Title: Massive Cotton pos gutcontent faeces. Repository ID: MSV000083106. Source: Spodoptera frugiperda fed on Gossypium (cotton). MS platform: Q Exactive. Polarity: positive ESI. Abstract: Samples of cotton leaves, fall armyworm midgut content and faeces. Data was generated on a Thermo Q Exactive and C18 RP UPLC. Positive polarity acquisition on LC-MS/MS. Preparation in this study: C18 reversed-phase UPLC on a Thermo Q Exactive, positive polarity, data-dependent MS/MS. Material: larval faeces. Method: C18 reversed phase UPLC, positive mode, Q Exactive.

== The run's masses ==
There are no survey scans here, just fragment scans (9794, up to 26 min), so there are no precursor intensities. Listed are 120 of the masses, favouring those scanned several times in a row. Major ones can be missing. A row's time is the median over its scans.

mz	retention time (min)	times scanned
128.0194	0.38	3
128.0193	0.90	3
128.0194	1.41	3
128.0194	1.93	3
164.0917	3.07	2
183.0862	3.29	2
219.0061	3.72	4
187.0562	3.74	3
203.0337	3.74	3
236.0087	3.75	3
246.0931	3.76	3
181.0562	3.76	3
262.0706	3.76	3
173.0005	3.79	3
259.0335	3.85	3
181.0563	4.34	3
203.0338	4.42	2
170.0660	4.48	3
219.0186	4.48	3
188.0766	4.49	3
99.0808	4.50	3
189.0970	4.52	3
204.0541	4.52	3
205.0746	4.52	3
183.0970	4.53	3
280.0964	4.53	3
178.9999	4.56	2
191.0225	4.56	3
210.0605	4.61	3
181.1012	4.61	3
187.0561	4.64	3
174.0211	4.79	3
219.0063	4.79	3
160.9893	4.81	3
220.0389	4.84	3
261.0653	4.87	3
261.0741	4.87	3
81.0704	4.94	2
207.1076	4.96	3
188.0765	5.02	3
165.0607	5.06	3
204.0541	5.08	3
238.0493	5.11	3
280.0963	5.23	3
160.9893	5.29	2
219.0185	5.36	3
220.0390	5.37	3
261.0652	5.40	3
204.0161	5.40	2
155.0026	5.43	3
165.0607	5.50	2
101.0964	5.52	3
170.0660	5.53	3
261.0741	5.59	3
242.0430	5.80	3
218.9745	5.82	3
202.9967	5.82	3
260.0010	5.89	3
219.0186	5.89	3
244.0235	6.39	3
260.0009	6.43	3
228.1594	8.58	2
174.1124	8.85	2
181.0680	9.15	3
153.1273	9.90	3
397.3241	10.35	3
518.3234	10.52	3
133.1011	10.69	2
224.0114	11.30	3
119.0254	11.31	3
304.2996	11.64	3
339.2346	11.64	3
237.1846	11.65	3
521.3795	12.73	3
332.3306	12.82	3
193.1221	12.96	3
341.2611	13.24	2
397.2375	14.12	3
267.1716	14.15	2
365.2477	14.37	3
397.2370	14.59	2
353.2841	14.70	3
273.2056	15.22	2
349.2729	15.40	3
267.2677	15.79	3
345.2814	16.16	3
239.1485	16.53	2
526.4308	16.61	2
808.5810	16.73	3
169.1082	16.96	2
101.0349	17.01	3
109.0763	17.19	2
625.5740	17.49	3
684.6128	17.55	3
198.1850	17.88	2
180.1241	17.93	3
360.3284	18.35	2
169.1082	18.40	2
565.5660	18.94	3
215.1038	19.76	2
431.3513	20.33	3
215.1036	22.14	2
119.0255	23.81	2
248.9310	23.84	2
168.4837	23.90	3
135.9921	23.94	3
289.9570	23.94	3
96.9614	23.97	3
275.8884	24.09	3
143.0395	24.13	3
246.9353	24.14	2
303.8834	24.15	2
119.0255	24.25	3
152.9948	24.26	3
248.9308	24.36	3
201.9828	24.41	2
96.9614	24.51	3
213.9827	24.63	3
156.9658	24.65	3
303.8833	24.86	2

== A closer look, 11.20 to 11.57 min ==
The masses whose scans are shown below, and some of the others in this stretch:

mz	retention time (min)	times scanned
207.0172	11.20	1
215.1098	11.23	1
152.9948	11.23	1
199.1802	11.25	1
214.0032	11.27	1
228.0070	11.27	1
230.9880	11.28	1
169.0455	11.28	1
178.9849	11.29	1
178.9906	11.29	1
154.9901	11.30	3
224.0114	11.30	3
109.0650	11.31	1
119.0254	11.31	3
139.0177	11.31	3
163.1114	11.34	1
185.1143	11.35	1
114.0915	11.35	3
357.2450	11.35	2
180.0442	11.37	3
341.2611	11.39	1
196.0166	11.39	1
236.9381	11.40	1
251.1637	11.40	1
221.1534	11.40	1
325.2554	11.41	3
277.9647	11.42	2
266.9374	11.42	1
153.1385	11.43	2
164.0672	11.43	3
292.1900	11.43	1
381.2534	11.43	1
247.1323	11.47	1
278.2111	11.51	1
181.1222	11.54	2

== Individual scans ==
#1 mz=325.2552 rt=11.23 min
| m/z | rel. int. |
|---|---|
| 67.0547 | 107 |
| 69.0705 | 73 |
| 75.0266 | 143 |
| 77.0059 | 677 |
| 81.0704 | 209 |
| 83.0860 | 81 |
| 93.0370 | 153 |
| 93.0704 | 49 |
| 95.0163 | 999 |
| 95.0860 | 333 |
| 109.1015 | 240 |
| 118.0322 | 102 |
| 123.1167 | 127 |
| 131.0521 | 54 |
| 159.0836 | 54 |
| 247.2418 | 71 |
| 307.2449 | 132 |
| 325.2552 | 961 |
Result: Ion formula probably C20H37OS+. This ion alone may not settle the call. (p = 0.72).
Peak assignments:
- 67.0547: C5H7+
- 69.0705: C5H9+
- 75.0266: C3H7S+
- 77.0059: C2H5OS+
- 81.0704: C6H9+
- 83.0860: C6H11+
- 93.0370: C3H9OS+
- 93.0704: C7H9+
- 95.0860: C7H11+
- 109.1015: C8H13+
- 123.1167: C9H15+
- 131.0521: C6H11OS+
- 159.0836: C8H15OS+
- 247.2418: C18H31+ loss of C2H6OS
- 325.2552: C20H37OS+ precursor

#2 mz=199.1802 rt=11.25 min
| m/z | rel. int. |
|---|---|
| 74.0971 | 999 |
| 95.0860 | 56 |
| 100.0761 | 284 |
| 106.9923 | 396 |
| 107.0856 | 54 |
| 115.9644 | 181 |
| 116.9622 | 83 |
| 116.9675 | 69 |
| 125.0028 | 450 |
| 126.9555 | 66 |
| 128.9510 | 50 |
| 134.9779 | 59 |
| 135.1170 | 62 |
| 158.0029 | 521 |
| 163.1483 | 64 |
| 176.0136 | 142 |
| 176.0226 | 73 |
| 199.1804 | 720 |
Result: Ion formula probably C11H23N2O+.

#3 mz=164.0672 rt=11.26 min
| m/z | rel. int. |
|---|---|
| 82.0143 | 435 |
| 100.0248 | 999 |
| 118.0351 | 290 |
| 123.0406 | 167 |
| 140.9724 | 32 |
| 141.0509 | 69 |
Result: Probably not a sample metabolite as such: magnesium adduct ion, MgC6H10N3O+. (p = 0.56)

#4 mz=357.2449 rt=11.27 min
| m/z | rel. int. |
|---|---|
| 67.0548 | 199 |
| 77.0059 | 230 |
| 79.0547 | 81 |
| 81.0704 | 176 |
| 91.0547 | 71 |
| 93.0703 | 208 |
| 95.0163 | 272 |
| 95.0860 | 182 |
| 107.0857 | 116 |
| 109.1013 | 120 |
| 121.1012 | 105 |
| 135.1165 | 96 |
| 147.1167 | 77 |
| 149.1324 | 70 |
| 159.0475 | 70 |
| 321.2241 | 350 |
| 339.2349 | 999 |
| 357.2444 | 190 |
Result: Mass differences fit H2O to 339.2349, 2 H2O to 321.2241. Low-mass fragments fit 149.1324 C11H17+, 147.1167 C11H15+, 121.1012 C9H13+, 109.1013 C8H13+, 107.0857 C8H11+, 95.0860 C7H11+, 93.0703 C7H9+, 91.0547 C7H7+, 81.0704 C6H9+, 79.0547 C6H7+, 67.0548 C5H7+.

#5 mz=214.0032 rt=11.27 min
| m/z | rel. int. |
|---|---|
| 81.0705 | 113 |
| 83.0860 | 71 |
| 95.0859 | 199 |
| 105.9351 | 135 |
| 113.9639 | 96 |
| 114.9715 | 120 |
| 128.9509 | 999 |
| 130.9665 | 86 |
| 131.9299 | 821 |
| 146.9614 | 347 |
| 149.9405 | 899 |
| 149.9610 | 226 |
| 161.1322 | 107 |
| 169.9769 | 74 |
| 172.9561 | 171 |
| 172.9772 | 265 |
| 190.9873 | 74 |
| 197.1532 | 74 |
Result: Reads as inorganic or metal-containing ion. (p = 0.80)

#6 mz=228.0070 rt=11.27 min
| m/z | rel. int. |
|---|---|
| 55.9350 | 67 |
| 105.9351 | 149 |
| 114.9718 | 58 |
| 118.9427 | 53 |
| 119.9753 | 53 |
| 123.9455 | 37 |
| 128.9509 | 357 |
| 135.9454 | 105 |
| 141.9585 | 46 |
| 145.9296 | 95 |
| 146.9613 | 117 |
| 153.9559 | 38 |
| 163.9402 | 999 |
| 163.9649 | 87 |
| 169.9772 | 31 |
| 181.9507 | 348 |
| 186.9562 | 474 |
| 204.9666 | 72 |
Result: Reads as inorganic or metal-containing ion. (p = 0.80)

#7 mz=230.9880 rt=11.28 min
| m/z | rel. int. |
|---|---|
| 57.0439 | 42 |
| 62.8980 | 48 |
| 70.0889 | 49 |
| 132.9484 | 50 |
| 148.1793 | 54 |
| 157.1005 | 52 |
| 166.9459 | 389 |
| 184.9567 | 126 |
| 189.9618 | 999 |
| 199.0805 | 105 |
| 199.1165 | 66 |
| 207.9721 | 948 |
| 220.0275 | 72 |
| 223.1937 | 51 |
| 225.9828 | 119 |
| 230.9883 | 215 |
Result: Reads as inorganic or metal-containing ion. (p = 0.80)

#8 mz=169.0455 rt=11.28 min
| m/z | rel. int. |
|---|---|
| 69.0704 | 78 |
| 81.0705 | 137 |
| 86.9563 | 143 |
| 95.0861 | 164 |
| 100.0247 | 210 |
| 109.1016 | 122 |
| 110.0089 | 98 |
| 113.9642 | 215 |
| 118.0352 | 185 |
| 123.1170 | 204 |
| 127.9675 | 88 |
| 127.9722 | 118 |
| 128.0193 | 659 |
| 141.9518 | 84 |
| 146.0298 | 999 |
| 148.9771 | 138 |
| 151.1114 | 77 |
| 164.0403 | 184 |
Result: Low-mass fragments fit 81.0705 C6H9+, 69.0704 C5H9+.

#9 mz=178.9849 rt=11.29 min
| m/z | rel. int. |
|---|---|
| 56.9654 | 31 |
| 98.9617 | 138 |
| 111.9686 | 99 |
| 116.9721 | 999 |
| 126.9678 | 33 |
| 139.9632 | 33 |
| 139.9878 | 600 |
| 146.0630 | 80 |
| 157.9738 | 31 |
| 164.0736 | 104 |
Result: Reads as inorganic or metal-containing ion. (p = 0.80)

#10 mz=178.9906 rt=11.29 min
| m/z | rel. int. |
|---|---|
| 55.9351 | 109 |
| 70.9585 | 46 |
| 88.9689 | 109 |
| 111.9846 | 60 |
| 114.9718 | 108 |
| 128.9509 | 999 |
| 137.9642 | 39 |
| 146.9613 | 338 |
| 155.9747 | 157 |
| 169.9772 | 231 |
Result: Reads as inorganic or metal-containing ion. (p = 0.80)

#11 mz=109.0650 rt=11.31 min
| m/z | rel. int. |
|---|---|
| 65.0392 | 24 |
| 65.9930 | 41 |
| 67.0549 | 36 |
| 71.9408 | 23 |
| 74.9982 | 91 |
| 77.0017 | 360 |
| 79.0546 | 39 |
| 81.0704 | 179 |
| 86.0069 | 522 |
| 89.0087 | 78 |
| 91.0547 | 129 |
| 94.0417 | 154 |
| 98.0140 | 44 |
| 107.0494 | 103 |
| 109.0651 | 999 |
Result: Likely formula C7H8O ([M+H]+, ion C7H9O+).

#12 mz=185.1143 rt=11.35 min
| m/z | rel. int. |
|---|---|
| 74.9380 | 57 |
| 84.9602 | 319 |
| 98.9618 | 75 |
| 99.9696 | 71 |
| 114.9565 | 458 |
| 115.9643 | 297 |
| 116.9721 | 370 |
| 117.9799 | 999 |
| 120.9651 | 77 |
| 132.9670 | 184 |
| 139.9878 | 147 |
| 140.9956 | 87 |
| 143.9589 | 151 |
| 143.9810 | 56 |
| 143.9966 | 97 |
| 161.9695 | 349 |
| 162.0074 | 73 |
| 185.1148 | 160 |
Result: Reads as inorganic or metal-containing ion. (p = 0.80)

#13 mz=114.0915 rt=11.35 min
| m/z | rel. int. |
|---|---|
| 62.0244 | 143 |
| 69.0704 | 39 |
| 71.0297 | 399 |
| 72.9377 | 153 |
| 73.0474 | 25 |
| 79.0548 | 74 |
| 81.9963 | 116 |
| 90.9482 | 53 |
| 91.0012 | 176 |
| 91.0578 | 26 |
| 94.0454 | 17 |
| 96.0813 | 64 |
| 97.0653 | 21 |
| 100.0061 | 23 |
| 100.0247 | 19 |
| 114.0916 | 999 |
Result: Ion formula probably C6H12NO+. This spectrum alone may not be enough to confirm it.

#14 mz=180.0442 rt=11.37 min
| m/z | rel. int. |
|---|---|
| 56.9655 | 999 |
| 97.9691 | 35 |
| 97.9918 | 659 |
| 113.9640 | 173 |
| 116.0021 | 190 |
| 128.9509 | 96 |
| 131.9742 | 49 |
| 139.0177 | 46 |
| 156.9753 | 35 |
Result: Probably not a sample metabolite as such: calcium adduct ion, CaC6H10N3O+. (p = 0.94)

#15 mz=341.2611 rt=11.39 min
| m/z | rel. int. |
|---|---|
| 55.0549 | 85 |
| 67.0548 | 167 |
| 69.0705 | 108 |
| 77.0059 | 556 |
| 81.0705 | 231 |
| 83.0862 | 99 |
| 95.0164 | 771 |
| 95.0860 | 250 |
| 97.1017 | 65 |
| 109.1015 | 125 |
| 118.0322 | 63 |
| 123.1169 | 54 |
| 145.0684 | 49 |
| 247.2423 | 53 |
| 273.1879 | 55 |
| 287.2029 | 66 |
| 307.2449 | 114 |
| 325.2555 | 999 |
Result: Low-mass fragments fit 123.1169 C9H15+, 109.1015 C8H13+, 97.1017 C7H13+, 95.0860 C7H11+, 83.0862 C6H11+, 81.0705 C6H9+, 69.0705 C5H9+, 67.0548 C5H7+, 55.0549 C4H7+.

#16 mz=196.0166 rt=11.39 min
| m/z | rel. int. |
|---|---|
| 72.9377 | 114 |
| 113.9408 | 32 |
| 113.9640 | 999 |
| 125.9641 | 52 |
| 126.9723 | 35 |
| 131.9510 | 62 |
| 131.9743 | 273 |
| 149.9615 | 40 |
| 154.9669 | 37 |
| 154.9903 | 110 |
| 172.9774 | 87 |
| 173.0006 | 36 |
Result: Reads as inorganic or metal-containing ion. (p = 0.80)

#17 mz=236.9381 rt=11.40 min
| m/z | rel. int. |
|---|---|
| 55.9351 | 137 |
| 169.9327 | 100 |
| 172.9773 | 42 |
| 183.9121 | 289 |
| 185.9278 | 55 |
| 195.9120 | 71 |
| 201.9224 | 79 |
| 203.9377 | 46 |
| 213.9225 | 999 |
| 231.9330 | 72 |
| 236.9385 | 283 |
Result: Reads as inorganic or metal-containing ion. (p = 0.80)

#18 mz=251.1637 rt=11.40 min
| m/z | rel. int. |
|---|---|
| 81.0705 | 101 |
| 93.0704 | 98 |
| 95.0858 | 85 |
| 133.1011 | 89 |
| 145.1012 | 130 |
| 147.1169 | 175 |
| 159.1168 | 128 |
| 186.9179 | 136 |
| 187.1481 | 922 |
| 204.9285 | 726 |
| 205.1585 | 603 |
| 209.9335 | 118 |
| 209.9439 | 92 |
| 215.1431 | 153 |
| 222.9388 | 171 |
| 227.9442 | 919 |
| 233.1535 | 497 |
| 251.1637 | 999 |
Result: Likely formula C15H22O3 ([M+H]+, ion C15H23O3+). (p = 0.87).
Peak assignments:
- 81.0705: C6H9+
- 93.0704: C7H9+
- 95.0858: C7H11+
- 133.1011: C10H13+
- 145.1012: C11H13+
- 147.1169: C11H15+
- 159.1168: C12H15+ loss of C3H8O3
- 187.1481: C14H19+ loss of CH2O2 + H2O
- 205.1585: C14H21O+ loss of CH2O2
- 215.1431: C15H19O+ loss of 2 H2O
- 233.1535: C15H21O2+ loss of H2O
- 251.1637: C15H23O3+ precursor

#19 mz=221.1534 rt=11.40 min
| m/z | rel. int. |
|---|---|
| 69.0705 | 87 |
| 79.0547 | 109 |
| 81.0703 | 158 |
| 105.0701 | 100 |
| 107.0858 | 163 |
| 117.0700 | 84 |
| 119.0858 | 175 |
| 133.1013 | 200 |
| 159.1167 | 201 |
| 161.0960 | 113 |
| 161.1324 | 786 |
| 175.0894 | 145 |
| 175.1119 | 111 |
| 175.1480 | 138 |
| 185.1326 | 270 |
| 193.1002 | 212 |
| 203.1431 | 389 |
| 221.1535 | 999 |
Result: Likely formula C14H20O2 ([M+H]+, ion C14H21O2+). (p = 0.82).
Peak assignments:
- 69.0705: C5H9+
- 79.0547: C6H7+
- 81.0703: C6H9+
- 105.0701: C8H9+
- 107.0858: C8H11+
- 117.0700: C9H9+
- 119.0858: C9H11+
- 133.1013: C10H13+ loss of C4H8O2
- 159.1167: C12H15+ loss of C2H6O2
- 161.0960: C11H13O+ loss of C3H8O
- 161.1324: C12H17+ loss of C2H4O2
- 175.1119: C12H15O+ loss of C2H6O
- 175.1480: C13H19+ loss of CH2O2
- 185.1326: C14H17+ loss of 2 H2O
- 203.1431: C14H19O+ loss of H2O
- 221.1535: C14H21O2+ precursor

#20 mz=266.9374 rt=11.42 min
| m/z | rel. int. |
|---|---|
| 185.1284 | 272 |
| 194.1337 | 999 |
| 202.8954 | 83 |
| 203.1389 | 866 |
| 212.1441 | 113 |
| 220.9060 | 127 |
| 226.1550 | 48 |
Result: Reads as inorganic or metal-containing ion. A better scan would help confirm this. (p = 0.78)

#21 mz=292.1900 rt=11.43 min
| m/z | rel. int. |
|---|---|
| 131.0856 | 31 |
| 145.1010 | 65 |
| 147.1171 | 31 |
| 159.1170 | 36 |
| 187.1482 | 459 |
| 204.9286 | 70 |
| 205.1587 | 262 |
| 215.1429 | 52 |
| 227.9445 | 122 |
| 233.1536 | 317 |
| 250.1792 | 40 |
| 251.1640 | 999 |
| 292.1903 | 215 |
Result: Ion formula probably C17H26NO3+. (p = 0.81).
Peak assignments:
- 145.1010: C11H13+
- 187.1482: C14H19+
- 205.1587: C14H21O+ loss of C3H5NO2
- 215.1429: C15H19O+ loss of C2H7NO2
- 233.1536: C15H21O2+ loss of C2H5NO
- 251.1640: C15H23O3+ loss of C2H3N
- 292.1903: C17H26NO3+ precursor

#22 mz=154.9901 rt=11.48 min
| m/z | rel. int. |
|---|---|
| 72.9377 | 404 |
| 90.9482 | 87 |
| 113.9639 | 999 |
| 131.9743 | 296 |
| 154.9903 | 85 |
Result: Reads as inorganic or metal-containing ion. (p = 0.80)

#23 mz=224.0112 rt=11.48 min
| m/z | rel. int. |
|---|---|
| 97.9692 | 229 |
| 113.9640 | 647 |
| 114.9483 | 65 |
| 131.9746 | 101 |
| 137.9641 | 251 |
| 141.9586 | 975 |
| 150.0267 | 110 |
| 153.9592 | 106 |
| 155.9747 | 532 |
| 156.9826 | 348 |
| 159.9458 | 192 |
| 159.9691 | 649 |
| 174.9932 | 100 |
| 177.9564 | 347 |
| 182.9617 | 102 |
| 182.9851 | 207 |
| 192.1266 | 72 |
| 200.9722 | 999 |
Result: Reads as inorganic or metal-containing ion. (p = 0.80)

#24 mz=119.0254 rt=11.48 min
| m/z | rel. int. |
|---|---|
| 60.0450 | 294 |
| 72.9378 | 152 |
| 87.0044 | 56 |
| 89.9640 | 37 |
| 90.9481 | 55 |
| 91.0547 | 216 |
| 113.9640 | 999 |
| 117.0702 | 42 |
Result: Reads as inorganic or metal-containing ion. (p = 0.80)

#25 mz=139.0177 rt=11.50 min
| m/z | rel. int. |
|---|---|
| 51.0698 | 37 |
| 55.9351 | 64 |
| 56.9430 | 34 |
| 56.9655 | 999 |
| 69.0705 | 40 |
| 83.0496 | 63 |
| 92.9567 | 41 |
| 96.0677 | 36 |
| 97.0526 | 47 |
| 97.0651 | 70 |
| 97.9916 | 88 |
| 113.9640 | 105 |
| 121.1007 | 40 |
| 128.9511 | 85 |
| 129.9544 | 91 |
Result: Reads as inorganic or metal-containing ion. (p = 0.80)

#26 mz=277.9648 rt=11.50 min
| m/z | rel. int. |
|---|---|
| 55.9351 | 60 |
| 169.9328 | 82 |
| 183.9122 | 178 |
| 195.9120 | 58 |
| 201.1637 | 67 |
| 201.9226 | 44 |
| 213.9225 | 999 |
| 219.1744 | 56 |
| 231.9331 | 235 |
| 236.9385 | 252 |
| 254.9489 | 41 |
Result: Reads as inorganic or metal-containing ion. (p = 0.80)

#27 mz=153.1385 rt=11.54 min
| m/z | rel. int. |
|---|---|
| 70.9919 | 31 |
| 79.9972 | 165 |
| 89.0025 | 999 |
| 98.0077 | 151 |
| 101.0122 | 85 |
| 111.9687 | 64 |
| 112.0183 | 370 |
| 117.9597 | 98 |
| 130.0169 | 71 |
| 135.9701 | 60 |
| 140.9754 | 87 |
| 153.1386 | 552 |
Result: The ion is C9H17N2+. This ion alone may not settle the call. Some main peaks are unassigned, so the spectrum may be mixed.

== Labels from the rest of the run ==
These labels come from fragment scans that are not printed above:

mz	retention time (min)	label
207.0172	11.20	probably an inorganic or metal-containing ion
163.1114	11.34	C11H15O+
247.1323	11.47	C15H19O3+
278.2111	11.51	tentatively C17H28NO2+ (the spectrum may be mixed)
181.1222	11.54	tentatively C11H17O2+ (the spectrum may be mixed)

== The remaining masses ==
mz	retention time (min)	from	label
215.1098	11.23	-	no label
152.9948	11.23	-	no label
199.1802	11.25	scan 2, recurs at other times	tentatively C11H23N2O+ (perhaps background, or a peak's tail)
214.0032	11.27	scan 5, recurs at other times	probably an inorganic or metal-containing ion (perhaps background, or a peak's tail)
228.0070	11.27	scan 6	probably an inorganic or metal-containing ion
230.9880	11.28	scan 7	probably an inorganic or metal-containing ion
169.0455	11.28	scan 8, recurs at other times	no label (perhaps background, or a peak's tail)
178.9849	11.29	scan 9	probably an inorganic or metal-containing ion
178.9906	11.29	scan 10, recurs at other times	probably an inorganic or metal-containing ion (perhaps background, or a peak's tail)
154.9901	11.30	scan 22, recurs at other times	probably an inorganic or metal-containing ion (perhaps background, or a peak's tail)
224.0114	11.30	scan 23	probably an inorganic or metal-containing ion
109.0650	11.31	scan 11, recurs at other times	probably C7H8O [M+H]+ (perhaps background, or a peak's tail)
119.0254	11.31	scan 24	probably an inorganic or metal-containing ion
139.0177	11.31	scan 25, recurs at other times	probably an inorganic or metal-containing ion (perhaps background, or a peak's tail)
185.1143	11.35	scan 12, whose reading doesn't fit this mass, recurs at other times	no label (perhaps background, or a peak's tail)
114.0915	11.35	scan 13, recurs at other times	tentatively C6H12NO+ (perhaps background, or a peak's tail)
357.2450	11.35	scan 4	no label
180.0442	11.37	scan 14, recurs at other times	probably a calcium adduct ion (perhaps background, or a peak's tail)
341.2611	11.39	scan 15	no label
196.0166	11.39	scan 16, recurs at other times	probably an inorganic or metal-containing ion (perhaps background, or a peak's tail)
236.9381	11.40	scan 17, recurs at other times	probably an inorganic or metal-containing ion (perhaps background, or a peak's tail)
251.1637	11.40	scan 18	probably C15H22O3 [M+H]+
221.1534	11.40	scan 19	probably C14H20O2 [M+H]+
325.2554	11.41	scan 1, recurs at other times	tentatively C20H37OS+ (perhaps background, or a peak's tail)
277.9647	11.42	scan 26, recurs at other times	probably an inorganic or metal-containing ion (perhaps background, or a peak's tail)
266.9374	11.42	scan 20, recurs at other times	probably an inorganic or metal-containing ion (perhaps background, or a peak's tail)
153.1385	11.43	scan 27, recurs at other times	probably C9H17N2+ (the spectrum may be mixed) (perhaps background, or a peak's tail)
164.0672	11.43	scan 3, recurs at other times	probably a magnesium adduct ion (perhaps background, or a peak's tail)
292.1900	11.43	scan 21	tentatively C17H26NO3+
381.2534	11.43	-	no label